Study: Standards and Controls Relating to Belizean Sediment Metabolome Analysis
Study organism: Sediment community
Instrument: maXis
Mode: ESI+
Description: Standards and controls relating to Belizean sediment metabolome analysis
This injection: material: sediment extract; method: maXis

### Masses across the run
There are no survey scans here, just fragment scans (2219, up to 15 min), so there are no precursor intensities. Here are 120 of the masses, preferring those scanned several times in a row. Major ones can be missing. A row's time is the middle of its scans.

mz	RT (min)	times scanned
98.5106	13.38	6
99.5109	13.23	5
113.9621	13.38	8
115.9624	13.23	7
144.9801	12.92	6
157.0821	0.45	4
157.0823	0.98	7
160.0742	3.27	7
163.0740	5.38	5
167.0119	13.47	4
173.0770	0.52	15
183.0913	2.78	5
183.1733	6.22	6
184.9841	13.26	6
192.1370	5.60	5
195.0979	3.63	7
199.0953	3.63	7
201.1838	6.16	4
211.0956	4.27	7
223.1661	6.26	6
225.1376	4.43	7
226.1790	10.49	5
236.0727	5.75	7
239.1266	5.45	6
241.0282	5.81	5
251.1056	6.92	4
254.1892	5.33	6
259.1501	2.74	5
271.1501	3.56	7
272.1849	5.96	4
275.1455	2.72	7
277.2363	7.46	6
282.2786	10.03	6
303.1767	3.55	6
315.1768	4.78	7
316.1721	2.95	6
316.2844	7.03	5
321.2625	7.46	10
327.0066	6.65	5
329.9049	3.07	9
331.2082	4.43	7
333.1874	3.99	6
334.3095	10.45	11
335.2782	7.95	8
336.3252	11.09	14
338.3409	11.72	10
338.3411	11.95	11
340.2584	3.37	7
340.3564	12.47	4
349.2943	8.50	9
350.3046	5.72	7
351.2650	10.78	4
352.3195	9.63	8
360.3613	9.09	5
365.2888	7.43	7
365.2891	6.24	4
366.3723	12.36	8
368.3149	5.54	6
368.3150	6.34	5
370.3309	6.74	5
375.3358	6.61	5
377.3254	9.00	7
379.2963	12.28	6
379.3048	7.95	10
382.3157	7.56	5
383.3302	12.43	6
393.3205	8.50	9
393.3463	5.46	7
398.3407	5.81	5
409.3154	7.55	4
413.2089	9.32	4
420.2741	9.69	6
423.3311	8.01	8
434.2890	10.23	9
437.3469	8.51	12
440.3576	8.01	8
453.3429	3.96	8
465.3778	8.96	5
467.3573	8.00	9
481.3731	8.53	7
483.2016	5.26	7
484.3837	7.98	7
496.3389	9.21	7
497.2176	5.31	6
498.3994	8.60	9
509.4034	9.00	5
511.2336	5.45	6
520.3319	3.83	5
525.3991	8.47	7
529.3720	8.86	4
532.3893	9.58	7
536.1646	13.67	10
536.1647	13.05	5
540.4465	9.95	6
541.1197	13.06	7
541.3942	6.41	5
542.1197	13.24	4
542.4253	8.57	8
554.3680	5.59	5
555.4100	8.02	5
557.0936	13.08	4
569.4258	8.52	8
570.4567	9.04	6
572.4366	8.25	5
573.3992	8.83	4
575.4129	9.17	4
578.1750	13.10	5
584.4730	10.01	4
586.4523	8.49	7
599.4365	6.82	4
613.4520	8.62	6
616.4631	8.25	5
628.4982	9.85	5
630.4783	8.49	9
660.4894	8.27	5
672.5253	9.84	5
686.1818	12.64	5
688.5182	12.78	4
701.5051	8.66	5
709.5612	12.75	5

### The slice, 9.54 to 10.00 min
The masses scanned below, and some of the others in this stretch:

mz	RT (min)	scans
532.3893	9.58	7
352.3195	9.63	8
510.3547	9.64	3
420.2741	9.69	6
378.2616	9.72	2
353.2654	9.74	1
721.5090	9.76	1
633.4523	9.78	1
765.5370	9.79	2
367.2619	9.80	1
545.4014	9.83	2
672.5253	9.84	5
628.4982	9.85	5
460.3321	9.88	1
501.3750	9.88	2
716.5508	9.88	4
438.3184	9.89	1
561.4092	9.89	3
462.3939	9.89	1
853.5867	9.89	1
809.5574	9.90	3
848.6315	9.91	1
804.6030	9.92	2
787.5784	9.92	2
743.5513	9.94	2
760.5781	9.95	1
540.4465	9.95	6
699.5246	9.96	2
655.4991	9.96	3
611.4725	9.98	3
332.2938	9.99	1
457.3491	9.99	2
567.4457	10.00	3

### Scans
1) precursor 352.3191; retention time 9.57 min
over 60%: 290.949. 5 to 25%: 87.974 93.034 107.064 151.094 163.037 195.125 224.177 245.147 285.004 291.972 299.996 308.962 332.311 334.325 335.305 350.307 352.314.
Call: Ion formula C22H42NO2+; adduct and structure open. This scan alone may not settle the call. Much of the strong signal is not assigned to this ion.

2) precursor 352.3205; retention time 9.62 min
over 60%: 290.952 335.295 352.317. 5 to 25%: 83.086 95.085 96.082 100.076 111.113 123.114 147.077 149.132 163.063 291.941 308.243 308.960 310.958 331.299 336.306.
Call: Tentative composition C22H42NO2+.

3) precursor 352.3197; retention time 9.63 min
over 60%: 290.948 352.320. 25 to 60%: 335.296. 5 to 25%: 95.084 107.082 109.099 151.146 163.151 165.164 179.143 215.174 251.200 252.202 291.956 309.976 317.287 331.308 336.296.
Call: Tentative composition C22H42NO2+.

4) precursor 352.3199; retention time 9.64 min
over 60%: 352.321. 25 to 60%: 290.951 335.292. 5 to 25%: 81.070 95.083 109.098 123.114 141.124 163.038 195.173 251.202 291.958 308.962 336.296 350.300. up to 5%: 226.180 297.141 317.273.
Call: Neutral losses: NH3 to 335.292. Fragments with one fitting formula: 81.070 C6H9+.

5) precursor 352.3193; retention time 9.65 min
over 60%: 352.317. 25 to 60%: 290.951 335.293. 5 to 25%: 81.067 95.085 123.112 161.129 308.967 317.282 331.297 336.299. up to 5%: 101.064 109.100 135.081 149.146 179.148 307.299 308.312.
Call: Tentative composition C22H42NO2+.

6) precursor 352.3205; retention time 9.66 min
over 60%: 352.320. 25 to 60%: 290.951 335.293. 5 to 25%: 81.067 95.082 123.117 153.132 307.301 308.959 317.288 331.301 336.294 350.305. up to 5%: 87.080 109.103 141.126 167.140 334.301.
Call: Neutral losses: NH3 to 335.293. Tentative composition C22H42NO2+.

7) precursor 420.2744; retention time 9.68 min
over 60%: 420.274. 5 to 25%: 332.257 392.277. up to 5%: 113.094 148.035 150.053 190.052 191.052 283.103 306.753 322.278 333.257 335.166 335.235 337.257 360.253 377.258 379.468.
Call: Neutral losses: CO to 392.277.

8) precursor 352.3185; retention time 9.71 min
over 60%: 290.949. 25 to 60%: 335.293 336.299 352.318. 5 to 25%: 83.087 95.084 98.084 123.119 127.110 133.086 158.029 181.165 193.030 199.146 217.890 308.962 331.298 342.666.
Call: Tentative composition C22H42NO2+. This scan alone may not settle the call.

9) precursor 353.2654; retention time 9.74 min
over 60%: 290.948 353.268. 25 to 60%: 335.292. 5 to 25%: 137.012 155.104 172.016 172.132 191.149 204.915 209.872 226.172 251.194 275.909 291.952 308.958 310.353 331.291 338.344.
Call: Unknown.

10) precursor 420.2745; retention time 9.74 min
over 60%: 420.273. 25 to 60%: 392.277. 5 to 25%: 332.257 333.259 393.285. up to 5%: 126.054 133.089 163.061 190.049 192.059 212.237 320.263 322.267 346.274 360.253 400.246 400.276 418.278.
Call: Neutral losses: CO to 392.277, C2H4O2 to 360.253. Fragments with one fitting formula: 126.054 C6H8NO2+. Tentative formulas, best first: C24H38NO5+, score 0.38.

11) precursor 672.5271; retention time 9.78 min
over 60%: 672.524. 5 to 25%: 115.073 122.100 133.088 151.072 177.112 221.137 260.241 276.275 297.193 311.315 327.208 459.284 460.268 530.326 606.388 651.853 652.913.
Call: Tentative composition C34H74NO11+. This scan alone may not settle the call.

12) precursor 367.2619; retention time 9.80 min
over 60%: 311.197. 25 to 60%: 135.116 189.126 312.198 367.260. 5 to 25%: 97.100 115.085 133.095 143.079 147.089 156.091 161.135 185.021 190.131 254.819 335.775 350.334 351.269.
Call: Neutral losses: C4H8 to 311.197. Tentative composition C25H35O2+.

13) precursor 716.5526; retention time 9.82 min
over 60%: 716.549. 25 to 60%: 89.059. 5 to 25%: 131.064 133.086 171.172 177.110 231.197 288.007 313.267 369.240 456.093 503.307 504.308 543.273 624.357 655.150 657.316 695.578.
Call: Tentative composition C36H78NO12+. This scan alone may not settle the call.

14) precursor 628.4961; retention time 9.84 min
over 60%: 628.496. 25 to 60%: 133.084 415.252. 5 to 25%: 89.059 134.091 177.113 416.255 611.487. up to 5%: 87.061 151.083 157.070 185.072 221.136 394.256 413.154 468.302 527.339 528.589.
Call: Tentative composition C32H70NO10+. This scan alone may not settle the call.

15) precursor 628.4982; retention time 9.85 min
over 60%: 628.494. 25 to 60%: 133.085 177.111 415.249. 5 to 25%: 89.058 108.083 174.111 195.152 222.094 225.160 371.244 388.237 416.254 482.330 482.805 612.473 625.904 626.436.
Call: Likely formula C32H66O10 ([M+NH4]+, ion C32H70NO10+).

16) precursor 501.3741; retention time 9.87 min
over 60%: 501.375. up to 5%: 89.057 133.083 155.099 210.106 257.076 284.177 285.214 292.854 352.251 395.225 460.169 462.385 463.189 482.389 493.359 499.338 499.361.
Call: Tentative composition C26H54NaO7+. This ion alone may not settle the call.

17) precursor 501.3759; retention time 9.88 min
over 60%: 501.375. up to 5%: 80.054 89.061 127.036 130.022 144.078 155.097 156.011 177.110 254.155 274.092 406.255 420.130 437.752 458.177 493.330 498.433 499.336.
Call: Tentative composition C26H54NaO7+. This ion alone may not settle the call.

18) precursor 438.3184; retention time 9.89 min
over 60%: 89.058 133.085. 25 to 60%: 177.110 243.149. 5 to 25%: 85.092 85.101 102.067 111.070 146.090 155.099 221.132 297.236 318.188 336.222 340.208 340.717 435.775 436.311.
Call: Fragments with one fitting formula: 133.085 C6H13O3+, 85.101 C6H13+.

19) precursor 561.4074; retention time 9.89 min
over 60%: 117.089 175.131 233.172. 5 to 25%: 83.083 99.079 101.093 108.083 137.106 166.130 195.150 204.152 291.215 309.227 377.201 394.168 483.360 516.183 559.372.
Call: Fragments with one fitting formula: 137.106 C8H13N2+.

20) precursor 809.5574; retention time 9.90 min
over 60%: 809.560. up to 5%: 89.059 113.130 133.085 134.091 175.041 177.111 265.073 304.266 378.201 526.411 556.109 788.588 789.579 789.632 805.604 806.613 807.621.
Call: Fragments with one fitting formula: 89.059 C4H9O2+.

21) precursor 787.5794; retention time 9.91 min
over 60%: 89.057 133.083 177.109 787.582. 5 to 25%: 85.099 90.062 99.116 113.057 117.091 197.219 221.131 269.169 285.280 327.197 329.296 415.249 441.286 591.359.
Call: Fragments with one fitting formula: 117.091 C6H13O2+, 99.116 C7H15+.

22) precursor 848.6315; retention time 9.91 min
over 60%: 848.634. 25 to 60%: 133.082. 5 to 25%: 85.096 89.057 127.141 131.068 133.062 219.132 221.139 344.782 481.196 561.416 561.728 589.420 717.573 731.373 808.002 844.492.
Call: No confident match or formula.

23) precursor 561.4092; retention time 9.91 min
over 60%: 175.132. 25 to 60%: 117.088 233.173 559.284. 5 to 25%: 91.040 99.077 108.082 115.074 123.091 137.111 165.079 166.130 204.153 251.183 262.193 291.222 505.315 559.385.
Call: Fragments with one fitting formula: 123.091 C7H11N2+.

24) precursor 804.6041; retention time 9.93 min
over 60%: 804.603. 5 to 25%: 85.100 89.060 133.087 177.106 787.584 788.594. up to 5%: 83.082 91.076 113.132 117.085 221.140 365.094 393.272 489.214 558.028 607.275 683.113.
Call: Fragments with one fitting formula: 113.132 C8H17+, 89.060 C4H9O2+.

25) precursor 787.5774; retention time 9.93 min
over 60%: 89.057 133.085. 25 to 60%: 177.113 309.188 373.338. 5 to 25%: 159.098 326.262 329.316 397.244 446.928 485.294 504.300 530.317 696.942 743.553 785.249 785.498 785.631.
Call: Fragments with one fitting formula: 133.085 C6H13O3+.

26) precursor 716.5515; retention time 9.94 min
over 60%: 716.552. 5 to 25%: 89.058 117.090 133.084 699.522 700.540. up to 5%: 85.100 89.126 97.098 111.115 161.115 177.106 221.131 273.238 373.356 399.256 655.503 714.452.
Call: Neutral losses: NH3 to 699.522. Fragments with one fitting formula: 117.090 C6H13O2+, 111.115 C8H15+, 85.100 C6H13+.

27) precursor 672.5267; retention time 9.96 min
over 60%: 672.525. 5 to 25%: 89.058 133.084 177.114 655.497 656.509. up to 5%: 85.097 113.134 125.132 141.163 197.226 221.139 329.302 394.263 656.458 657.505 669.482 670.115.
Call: Neutral losses: NH3 to 655.497. Tentative composition C34H74NO11+. This scan alone may not settle the call.

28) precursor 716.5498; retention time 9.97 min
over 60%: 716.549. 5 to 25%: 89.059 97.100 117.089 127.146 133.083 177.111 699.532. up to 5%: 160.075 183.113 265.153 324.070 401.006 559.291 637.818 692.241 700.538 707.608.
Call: Tentative composition C36H78NO12+.

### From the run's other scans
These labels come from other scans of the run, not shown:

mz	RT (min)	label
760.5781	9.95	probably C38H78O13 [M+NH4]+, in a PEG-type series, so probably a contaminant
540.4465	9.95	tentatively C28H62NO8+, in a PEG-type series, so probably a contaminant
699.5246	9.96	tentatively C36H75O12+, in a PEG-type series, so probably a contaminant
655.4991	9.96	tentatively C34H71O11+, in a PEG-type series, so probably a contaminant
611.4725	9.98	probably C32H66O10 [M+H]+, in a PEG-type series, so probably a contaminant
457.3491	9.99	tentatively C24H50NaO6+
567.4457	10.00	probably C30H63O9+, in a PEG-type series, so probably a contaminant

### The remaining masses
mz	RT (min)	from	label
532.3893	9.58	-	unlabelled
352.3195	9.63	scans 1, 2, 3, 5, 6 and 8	probably C22H42NO2+ (the spectrum may be mixed)
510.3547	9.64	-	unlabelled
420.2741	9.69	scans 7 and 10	unlabelled
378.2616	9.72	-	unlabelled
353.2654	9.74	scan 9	unlabelled
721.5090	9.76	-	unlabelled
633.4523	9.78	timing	probably [M+Na]+ of the molecule that gives 628.4982 (C32H66O10), in a PEG-type series, so probably a contaminant
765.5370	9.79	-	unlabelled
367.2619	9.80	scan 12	tentatively C25H35O2+
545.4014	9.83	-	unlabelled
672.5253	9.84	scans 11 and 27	tentatively C34H74NO11+, in a PEG-type series, so probably a contaminant
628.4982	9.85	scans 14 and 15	probably C32H66O10 [M+NH4]+, in a PEG-type series, so probably a contaminant
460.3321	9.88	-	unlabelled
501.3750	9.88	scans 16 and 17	tentatively C26H54NaO7+
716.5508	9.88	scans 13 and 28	tentatively C36H78NO12+, in a PEG-type series, so probably a contaminant
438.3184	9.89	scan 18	unlabelled
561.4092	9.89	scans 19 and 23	unlabelled
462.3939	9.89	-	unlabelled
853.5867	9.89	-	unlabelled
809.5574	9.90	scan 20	unlabelled
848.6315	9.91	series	probably an ethoxylated polymer, one of a series with steps of C2H4O
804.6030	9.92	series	probably an ethoxylated polymer, one of a series with steps of C2H4O
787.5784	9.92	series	probably an ethoxylated polymer, one of a series with steps of C2H4O
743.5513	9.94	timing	probably [M+H]+ of the molecule that gives 760.5781 (C38H78O13), in a PEG-type series, so probably a contaminant
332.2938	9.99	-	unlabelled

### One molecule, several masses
- At 9.85 min, 2 masses probably come from one molecule, C32H66O10, in a PEG-type series, so probably a contaminant: 628.4982 [M+NH4]+ and 633.4523 [M+Na]+.
- At 9.95 min, 2 masses probably come from one molecule, C38H78O13, in a PEG-type series, so probably a contaminant: 760.5781 [M+NH4]+ and 743.5513 [M+H]+.